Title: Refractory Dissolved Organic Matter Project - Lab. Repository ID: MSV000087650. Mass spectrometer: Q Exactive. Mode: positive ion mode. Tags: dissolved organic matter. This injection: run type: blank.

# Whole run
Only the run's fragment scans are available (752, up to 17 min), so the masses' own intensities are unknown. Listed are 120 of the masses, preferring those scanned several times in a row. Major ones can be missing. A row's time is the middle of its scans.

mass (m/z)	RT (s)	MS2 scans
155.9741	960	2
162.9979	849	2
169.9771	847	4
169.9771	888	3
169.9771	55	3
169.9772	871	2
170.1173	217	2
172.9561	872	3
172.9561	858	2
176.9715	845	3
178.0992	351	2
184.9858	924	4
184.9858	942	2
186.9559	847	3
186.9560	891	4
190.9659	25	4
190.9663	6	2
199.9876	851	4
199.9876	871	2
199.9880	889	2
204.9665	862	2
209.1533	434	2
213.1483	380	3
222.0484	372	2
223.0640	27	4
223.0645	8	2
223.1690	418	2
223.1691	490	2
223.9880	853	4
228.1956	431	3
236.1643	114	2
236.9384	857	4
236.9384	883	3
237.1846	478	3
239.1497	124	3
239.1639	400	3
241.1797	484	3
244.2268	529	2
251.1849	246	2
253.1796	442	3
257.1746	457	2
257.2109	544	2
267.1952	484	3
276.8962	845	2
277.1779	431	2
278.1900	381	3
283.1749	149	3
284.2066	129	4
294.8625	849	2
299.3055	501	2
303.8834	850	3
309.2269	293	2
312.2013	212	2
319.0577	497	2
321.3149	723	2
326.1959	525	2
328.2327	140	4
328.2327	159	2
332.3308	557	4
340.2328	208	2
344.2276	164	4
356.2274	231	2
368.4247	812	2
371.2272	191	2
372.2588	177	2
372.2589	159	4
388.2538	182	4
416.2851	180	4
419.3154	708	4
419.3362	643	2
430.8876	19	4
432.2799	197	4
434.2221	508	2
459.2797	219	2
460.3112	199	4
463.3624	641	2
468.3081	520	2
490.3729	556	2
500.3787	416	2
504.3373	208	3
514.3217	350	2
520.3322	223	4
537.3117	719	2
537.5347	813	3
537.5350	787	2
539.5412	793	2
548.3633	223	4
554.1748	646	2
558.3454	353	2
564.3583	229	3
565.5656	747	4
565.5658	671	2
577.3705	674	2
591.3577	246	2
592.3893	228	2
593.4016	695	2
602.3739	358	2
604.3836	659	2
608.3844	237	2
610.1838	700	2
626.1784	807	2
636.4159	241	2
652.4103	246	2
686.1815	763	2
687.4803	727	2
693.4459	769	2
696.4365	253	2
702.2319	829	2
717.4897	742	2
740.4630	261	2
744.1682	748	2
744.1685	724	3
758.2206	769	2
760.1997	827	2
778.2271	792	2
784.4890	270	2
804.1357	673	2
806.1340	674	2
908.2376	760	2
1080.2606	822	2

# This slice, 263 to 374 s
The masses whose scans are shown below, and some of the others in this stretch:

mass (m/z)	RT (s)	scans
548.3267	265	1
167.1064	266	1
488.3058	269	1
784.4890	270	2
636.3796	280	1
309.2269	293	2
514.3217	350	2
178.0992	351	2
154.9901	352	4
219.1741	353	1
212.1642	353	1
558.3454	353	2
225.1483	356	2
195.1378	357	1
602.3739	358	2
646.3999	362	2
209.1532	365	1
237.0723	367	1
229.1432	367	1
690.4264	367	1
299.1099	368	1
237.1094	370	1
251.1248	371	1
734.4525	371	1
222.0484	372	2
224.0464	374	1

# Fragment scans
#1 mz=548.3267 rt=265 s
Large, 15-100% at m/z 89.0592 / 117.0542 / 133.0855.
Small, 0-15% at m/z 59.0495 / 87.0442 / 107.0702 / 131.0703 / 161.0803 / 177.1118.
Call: Likely COC(=O)COCCOCCOCCOCCOCCOCCOCCOCCOCCOCCO (C23H46O13, [M+NH4]+). (p = 0.72). Class: Carboxylic acids and derivatives.
Peak assignments:
- 59.0495: C3H7O+
- 87.0442: C4H7O2+
- 89.0592: C4H9O2+ (piece *CCOCCO)
- 107.0702: C4H11O3+
- 117.0542: C5H9O3+
- 133.0855: C6H13O3+ (piece *CCOCCOCCO)
- 161.0803: C7H13O4+
- 177.1118: C8H17O4+ (piece *CCOCCOCCOCCO)
Chance of each structure for C23H46O13 [M+NH4]+:
- COC(=O)COCCOCCOCCOCCOCCOCCOCCOCCOCCOCCO (72%)
- O=C(O)CCOCCOCCOCCOCCOCCOCCOCCOCCOCCOCCO (4%)
- none of these (24%)

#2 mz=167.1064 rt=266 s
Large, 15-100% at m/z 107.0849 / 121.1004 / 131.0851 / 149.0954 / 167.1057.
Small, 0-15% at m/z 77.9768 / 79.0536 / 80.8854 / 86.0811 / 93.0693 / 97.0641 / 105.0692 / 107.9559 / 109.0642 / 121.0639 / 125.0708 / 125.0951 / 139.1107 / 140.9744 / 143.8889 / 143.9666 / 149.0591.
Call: Composition C10H15O2+; not identified further. (p = 1.00).
Peak assignments:
- 79.0536: C6H7+
- 93.0693: C7H9+
- 105.0692: C8H9+
- 107.0849: C8H11+
- 109.0642: C7H9O+
- 121.0639: C8H9O+
- 121.1004: C9H13+
- 125.0951: C8H13O+
- 131.0851: C10H11+
- 139.1107: C9H15O+
- 149.0954: C10H13O+
- 167.1057: C10H15O2+ precursor

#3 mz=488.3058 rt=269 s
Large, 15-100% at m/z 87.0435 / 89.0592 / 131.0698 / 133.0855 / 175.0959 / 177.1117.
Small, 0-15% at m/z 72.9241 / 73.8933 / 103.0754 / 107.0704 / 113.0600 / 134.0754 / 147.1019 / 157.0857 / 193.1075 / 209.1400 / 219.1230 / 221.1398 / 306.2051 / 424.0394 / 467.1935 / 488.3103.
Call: Ion C21H46NO11+, likely [M+NH4]+ of C21H42O11; structure open. (p = 0.97).
Peak assignments:
- 87.0435: C4H7O2+
- 89.0592: C4H9O2+
- 103.0754: C5H11O2+
- 107.0704: C4H11O3+
- 113.0600: C6H9O2+
- 131.0698: C6H11O3+
- 133.0855: C6H13O3+
- 147.1019: C7H15O3+
- 157.0857: C8H13O3+
- 175.0959: C8H15O4+
- 177.1117: C8H17O4+
- 488.3103: C21H46NO11+ precursor
Chance of each structure:
- OCCOCCOCCOCCOCCOCCOCCOCCOCCOCC1CO1 as [M+NH4]+ (12%)
- COCCOCCOCCOCCOCCOCCOCCOCCOCCC(=O)OC as [M+NH4]+ (9%)
- NCOCCOCCOCCOCCOCCOCCOCCOCCOCCOCCO as [M+H]+ (5%)
- none of these (74%)

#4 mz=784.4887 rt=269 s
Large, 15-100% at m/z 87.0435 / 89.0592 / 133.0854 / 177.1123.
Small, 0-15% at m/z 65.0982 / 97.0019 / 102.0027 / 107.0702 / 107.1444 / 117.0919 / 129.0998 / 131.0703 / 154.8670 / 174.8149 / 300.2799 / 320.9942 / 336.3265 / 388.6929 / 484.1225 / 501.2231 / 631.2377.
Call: Likely HO-PEG17-OH, OCCOCCOCCOCCOCCOCCOCCOCCOCCOCCOCCOCCOCCOCCOCCOCCOCCO (C34H70O18, [M+NH4]+). (p = 0.86). Class: Organooxygen compounds.
Peak assignments:
- 87.0435: C4H7O2+
- 89.0592: C4H9O2+ (piece *CCOCCO)
- 107.0702: C4H11O3+ (piece *OCCOCCO)
- 131.0703: C6H11O3+
- 133.0854: C6H13O3+ (piece *CCOCCOCCO)
- 177.1123: C8H17O4+ (piece *CCOCCOCCOCCO)
Chance of each structure for C34H70O18 [M+NH4]+:
- HO-PEG17-OH, OCCOCCOCCOCCOCCOCCOCCOCCOCCOCCOCCOCCOCCOCCOCCOCCOCCO (86%)
- none of these (14%)

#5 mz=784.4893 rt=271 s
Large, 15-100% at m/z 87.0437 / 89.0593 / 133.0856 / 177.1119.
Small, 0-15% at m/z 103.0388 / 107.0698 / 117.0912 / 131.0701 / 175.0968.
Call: Likely HO-PEG17-OH, OCCOCCOCCOCCOCCOCCOCCOCCOCCOCCOCCOCCOCCOCCOCCOCCOCCO (C34H70O18, [M+NH4]+). (p = 0.87). Class: Organooxygen compounds.
Peak assignments:
- 87.0437: C4H7O2+
- 89.0593: C4H9O2+ (piece *CCOCCO)
- 107.0698: C4H11O3+ (piece *OCCOCCO)
- 131.0701: C6H11O3+
- 133.0856: C6H13O3+ (piece *CCOCCOCCO)
- 175.0968: C8H15O4+
- 177.1119: C8H17O4+ (piece *CCOCCOCCOCCO)
Chance of each structure for C34H70O18 [M+NH4]+:
- HO-PEG17-OH, OCCOCCOCCOCCOCCOCCOCCOCCOCCOCCOCCOCCOCCOCCOCCOCCOCCO (87%)
- none of these (13%)

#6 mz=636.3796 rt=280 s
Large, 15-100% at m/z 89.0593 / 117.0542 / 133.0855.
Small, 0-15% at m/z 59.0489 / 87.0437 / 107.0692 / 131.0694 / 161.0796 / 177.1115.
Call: Likely COC(=O)COCCOCCOCCOCCOCCOCCOCCOCCOCCOCCOCCOCCO (C27H54O15, [M+NH4]+). (p = 0.73). Class: Carboxylic acids and derivatives.
Peak assignments:
- 59.0489: C3H7O+
- 87.0437: C4H7O2+
- 89.0593: C4H9O2+ (piece *CCOCCO)
- 117.0542: C5H9O3+
- 133.0855: C6H13O3+ (piece *CCOCCOCCO)
- 161.0796: C7H13O4+
- 177.1115: C8H17O4+ (piece *CCOCCOCCOCCO)
Chance of each structure for C27H54O15 [M+NH4]+:
- COC(=O)COCCOCCOCCOCCOCCOCCOCCOCCOCCOCCOCCOCCO (73%)
- O=C(O)CCOCCOCCOCCOCCOCCOCCOCCOCCOCCOCCOCCOCCO (6%)
- none of these (21%)

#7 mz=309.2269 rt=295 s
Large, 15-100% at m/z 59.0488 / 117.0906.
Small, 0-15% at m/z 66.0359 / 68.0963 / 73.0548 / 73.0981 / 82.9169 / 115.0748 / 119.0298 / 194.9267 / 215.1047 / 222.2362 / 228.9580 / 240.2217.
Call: [M+H]+ of C15H32O6; probably PPG (5), CC(O)COC(C)COC(C)COC(C)COC(C)CO or a near isomer. (p = 0.73). Class: Organooxygen compounds. This scan alone may not settle the call.
Peak assignments:
- 59.0488: C3H7O+
- 115.0748: C6H11O2+
- 117.0906: C6H13O2+
Chance of each structure for C15H32O6 [M+H]+:
- PPG (5), CC(O)COC(C)COC(C)COC(C)COC(C)CO (39%)
- none of these (61%)

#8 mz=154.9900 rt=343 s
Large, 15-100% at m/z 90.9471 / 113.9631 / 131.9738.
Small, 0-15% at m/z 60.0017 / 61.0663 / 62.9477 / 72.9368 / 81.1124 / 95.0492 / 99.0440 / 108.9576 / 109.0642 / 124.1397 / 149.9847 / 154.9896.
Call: Reads as inorganic or metal-containing ion. (p = 0.80)

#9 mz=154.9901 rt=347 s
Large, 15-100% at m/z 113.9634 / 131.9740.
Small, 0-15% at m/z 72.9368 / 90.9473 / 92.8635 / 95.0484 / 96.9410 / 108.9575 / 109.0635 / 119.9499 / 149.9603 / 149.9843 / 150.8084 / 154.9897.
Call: Reads as inorganic or metal-containing ion. (p = 0.80)

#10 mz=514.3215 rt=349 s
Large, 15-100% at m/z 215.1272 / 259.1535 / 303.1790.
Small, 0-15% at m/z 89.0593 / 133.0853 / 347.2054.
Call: Ion C23H48NO11+, likely [M+NH4]+ of C23H44O11; structure open. (p = 0.88).
Peak assignments:
- 89.0593: C4H9O2+
- 133.0853: C6H13O3+
- 215.1272: C11H19O4+
- 259.1535: C13H23O5+
Chance of each structure for C23H44O11 [M+NH4]+:
- O=C(O)CCCCCCCC(=O)OCCOCCOCCOCCOCCOCCOCCO (in silico) (15%)
- O=C(CCCCCCCC(=O)OCCOCCOCCOCCO)OCCOCCOCCO (in silico) (7%)
- none of these (78%)

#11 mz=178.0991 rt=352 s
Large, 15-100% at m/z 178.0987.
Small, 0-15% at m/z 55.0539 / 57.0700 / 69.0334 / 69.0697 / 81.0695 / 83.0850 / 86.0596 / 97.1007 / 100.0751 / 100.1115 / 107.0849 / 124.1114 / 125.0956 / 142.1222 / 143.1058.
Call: [M+H]+ of C8H16ClNO; best candidate, uncertain: 8-chlorooctanamide, NC(=O)CCCCCCCCl. (p = 0.64). Class: Fatty Acyls.
Peak assignments:
- 55.0539: C4H7+
- 57.0700: C4H9+
- 69.0697: C5H9+
- 81.0695: C6H9+
- 83.0850: C6H11+
- 86.0596: C4H8NO+
- 97.1007: C7H13+
- 100.0751: C5H10NO+
- 100.1115: C6H14N+
- 124.1114: C8H14N+
- 142.1222: C8H16NO+
- 178.0987: C8H17ClNO+ precursor
Chance of each structure for C8H16ClNO [M+H]+:
- 8-chlorooctanamide, NC(=O)CCCCCCCCl (64%)
- none of these (36%)

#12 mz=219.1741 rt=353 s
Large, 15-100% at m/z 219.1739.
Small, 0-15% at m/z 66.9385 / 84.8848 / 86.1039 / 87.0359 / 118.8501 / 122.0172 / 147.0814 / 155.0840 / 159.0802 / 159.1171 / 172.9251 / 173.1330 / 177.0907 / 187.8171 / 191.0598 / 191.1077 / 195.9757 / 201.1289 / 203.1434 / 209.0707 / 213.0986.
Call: Best ion formula, uncertain: C15H23O+. This spectrum alone may not be enough to confirm it.

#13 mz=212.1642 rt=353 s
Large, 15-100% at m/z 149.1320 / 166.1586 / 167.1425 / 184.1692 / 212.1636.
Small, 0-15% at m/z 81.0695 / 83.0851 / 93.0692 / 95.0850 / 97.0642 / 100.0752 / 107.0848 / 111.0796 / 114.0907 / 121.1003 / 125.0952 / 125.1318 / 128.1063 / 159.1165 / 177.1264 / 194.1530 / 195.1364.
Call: Composition C12H22NO2+; not identified further. (p = 1.00).
Peak assignments:
- 81.0695: C6H9+
- 83.0851: C6H11+
- 93.0692: C7H9+
- 95.0850: C7H11+
- 97.0642: C6H9O+
- 100.0752: C5H10NO+
- 107.0848: C8H11+
- 111.0796: C7H11O+
- 114.0907: C6H12NO+
- 121.1003: C9H13+
- 125.0952: C8H13O+
- 125.1318: C9H17+
- 128.1063: C7H14NO+
- 149.1320: C11H17+
- 159.1165: C12H15+
- 166.1586: C11H20N+
- 167.1425: C11H19O+
- 177.1264: C12H17O+
- 184.1692: C11H22NO+
- 194.1530: C12H20NO+
- 195.1364: C12H19O2+
- 212.1636: C12H22NO2+ precursor

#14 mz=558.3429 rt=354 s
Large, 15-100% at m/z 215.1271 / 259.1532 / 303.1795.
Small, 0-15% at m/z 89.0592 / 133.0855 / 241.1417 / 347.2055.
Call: By mass alone: 133.0855 C6H13O3+, 89.0592 C4H9O2+. Ranked ion formulas (unconfirmed): C32H48NO7+ 0.48.

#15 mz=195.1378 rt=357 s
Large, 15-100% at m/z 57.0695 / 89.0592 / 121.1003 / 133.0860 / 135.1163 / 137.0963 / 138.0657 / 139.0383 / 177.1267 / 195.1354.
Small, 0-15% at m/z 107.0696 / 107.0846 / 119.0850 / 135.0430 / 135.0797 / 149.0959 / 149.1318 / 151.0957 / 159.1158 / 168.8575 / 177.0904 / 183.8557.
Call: Ion C12H19O2+, likely [M+H]+ of C12H18O2; structure open. (p = 0.80).
Peak assignments:
- 57.0695: C4H9+
- 107.0846: C8H11+
- 119.0850: C9H11+
- 121.1003: C9H13+
- 135.0797: C9H11O+
- 135.1163: C10H15+
- 137.0963: C9H13O+
- 149.0959: C10H13O+
- 149.1318: C11H17+
- 159.1158: C12H15+
- 177.1267: C12H17O+
- 195.1354: C12H19O2+ precursor

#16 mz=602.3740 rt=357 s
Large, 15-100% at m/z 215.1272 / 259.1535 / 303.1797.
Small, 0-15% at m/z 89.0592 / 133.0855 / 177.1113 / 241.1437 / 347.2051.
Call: Ion C27H56NO13+, likely [M+NH4]+ of C27H52O13; structure open. (p = 0.97).
Peak assignments:
- 89.0592: C4H9O2+
- 133.0855: C6H13O3+
- 215.1272: C11H19O4+
- 259.1535: C13H23O5+
- 303.1797: C15H27O6+
Chance of each structure for C27H52O13 [M+NH4]+:
- O=C(O)CCCCCCCC(=O)OCCOCCOCCOCCOCCOCCOCCOCCOCCO (in silico) (15%)
- O=C(CCCCCCCC(=O)OCCOCCOCCOCCOCCO)OCCOCCOCCOCCO (in silico) (7%)
- none of these (78%)

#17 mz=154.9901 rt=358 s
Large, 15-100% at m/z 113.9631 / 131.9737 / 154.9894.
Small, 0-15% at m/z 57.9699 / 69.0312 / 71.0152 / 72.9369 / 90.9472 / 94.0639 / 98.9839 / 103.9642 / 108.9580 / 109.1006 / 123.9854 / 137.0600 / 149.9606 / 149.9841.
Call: Reads as inorganic or metal-containing ion. (p = 0.80)

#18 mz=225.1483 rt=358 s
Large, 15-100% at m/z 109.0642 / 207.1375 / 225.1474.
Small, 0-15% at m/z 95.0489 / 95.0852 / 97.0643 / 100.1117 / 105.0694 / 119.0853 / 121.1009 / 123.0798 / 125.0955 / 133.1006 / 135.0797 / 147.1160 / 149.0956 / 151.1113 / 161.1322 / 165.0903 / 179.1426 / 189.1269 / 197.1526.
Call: Composition C13H21O3+; not identified further. (p = 0.99).
Peak assignments:
- 95.0489: C6H7O+
- 95.0852: C7H11+
- 97.0643: C6H9O+
- 105.0694: C8H9+
- 109.0642: C7H9O+
- 119.0853: C9H11+
- 121.1009: C9H13+
- 123.0798: C8H11O+
- 125.0955: C8H13O+
- 133.1006: C10H13+
- 135.0797: C9H11O+
- 147.1160: C11H15+
- 149.0956: C10H13O+
- 151.1113: C10H15O+
- 161.1322: C12H17+
- 165.0903: C10H13O2+
- 179.1426: C12H19O+
- 189.1269: C13H17O+
- 197.1526: C12H21O2+
- 207.1375: C13H19O2+
- 225.1474: C13H21O3+ precursor

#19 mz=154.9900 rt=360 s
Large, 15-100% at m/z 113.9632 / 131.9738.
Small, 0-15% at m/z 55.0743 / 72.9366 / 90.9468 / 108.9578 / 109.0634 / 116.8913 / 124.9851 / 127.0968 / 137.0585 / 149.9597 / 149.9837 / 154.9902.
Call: Reads as inorganic or metal-containing ion. (p = 0.80)

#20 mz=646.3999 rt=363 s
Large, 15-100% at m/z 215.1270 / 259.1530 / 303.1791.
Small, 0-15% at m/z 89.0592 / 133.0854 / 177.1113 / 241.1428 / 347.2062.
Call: Ion C29H60NO14+, likely [M+NH4]+ of C29H56O14; structure open. (p = 0.99).
Peak assignments:
- 89.0592: C4H9O2+
- 133.0854: C6H13O3+
- 215.1270: C11H19O4+
- 259.1530: C13H23O5+
- 303.1791: C15H27O6+
- 347.2062: C17H31O7+
Chance of each structure for C29H56O14 [M+NH4]+:
- O=C(O)CCCCCCCC(=O)OCCOCCOCCOCCOCCOCCOCCOCCOCCOCCO (in silico) (16%)
- none of these (84%)

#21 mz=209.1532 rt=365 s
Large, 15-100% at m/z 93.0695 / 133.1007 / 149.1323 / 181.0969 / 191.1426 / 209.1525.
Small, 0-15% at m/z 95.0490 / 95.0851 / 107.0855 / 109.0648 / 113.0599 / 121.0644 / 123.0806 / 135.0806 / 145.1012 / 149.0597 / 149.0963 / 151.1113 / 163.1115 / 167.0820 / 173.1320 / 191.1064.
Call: Ion C13H21O2+, likely [M+H]+ of C13H20O2; structure open. (p = 0.85).
Peak assignments:
- 93.0695: C7H9+
- 95.0490: C6H7O+
- 95.0851: C7H11+
- 107.0855: C8H11+
- 109.0648: C7H9O+
- 113.0599: C6H9O2+
- 121.0644: C8H9O+
- 123.0806: C8H11O+
- 133.1007: C10H13+
- 135.0806: C9H11O+
- 145.1012: C11H13+
- 149.0963: C10H13O+
- 149.1323: C11H17+
- 151.1113: C10H15O+
- 163.1115: C11H15O+
- 173.1320: C13H17+
- 191.1426: C13H19O+
- 209.1525: C13H21O2+ precursor
Chance of each structure for C13H20O2 [M+H]+:
- CC(=O)C=CC12OC1(C)CCCC2(C)C (40%)
- hydroxy-beta-ionone, CC(=O)C=CC1=C(C)CC(O)CC1(C)C (10%)
- CC12CCC3(O1)C(C)(C)CC=CC3(C)O2 (4%)
- none of these (46%)

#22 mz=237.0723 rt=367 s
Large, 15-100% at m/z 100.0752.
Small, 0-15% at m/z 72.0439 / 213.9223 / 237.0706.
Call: Ranked ion formulas (unconfirmed): C8H17N2O2S2+ 0.54. Top candidate: [M+H]+ of C8H16N2O2S2. Assuming C8H17N2O2S2+: peaks explained: 100.0752 C5H10NO+, 72.0439 C3H6NO+.

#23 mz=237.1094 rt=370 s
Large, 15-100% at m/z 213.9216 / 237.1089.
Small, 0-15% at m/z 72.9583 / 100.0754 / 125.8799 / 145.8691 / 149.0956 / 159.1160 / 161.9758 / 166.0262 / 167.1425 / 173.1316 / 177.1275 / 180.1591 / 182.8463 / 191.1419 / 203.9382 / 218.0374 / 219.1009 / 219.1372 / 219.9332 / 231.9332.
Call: By mass alone: 159.1160 C12H15+, 100.0754 C5H10NO+.

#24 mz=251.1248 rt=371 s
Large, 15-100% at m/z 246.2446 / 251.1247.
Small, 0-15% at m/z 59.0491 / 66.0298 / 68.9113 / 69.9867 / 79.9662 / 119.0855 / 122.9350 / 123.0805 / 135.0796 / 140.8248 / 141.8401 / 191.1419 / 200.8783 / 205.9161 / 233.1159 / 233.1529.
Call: By mass alone: 123.0805 C8H11O+, 59.0491 C3H7O+.

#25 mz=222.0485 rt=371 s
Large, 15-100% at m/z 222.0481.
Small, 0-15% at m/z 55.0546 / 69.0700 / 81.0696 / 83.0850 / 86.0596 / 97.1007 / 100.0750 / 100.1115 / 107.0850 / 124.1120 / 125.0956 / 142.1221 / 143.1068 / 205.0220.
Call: [M+H]+ of C8H16BrNO; best candidate, uncertain: 8-bromooctanamide, NC(=O)CCCCCCCBr. (p = 0.50). Class: Fatty Acyls.
Peak assignments:
- 55.0546: C4H7+
- 81.0696: C6H9+
- 83.0850: C6H11+
- 86.0596: C4H8NO+
- 97.1007: C7H13+
- 100.0750: C5H10NO+
- 100.1115: C6H14N+
- 107.0850: C8H11+
- 124.1120: C8H14N+
- 142.1221: C8H16NO+
- 222.0481: C8H17BrNO+ precursor
Chance of each structure for C8H16BrNO [M+H]+:
- 8-bromooctanamide, NC(=O)CCCCCCCBr (50%)
- none of these (50%)

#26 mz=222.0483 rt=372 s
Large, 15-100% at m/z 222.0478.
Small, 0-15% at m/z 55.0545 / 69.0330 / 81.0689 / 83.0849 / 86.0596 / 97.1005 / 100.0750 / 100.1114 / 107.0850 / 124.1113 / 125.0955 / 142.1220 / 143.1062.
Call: [M+H]+ of C8H16BrNO; best candidate, uncertain: 8-bromooctanamide, NC(=O)CCCCCCCBr. (p = 0.50). Class: Fatty Acyls.
Peak assignments:
- 55.0545: C4H7+
- 69.0330: C4H5O+
- 81.0689: C6H9+
- 83.0849: C6H11+
- 86.0596: C4H8NO+
- 97.1005: C7H13+
- 100.0750: C5H10NO+
- 100.1114: C6H14N+
- 107.0850: C8H11+
- 124.1113: C8H14N+
- 142.1220: C8H16NO+
- 222.0478: C8H17BrNO+ precursor
Chance of each structure for C8H16BrNO [M+H]+:
- 8-bromooctanamide, NC(=O)CCCCCCCBr (50%)
- none of these (50%)

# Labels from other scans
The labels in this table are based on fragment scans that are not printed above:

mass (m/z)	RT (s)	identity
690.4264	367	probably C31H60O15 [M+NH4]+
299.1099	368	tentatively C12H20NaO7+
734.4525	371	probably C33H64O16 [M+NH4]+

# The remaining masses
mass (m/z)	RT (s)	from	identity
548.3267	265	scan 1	likely COC(=O)COCCOCCOCCOCCOCCOCCOCCOCCOCCOCCO, C23H46O13 [M+NH4]+, usually a lab contaminant
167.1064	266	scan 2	C10H15O2+
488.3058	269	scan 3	probably C21H42O11 [M+NH4]+, in a PEG-type series, so probably a contaminant
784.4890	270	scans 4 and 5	likely HO-PEG17-OH, C34H70O18 [M+NH4]+, usually a lab contaminant
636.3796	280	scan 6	likely COC(=O)COCCOCCOCCOCCOCCOCCOCCOCCOCCOCCOCCOCCO, C27H54O15 [M+NH4]+, usually a lab contaminant
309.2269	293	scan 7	likely PPG (5) or an isomer, C15H32O6 [M+H]+, usually a lab contaminant
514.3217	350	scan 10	probably C23H44O11 [M+NH4]+
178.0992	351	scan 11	tentatively 8-chlorooctanamide, C8H16ClNO [M+H]+
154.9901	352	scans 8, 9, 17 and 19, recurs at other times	probably an inorganic or metal-containing ion (perhaps background, or a peak's tail)
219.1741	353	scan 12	tentatively C15H23O+
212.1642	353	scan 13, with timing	probably [M+NH4]+ of the molecule that gives 195.1378 (C12H18O2)
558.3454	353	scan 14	unlabelled
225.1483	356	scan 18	C13H21O3+
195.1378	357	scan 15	probably C12H18O2 [M+H]+
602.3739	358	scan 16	probably C27H52O13 [M+NH4]+
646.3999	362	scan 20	probably C29H56O14 [M+NH4]+
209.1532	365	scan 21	probably C13H20O2 [M+H]+
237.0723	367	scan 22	unlabelled
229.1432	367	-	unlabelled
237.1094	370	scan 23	unlabelled
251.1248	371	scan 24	unlabelled
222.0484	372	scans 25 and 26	tentatively 8-bromooctanamide, C8H16BrNO [M+H]+
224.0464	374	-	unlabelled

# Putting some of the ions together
- At 357 s, 2 masses probably come from one molecule, C12H18O2: 195.1378 [M+H]+ and 212.1642 [M+NH4]+.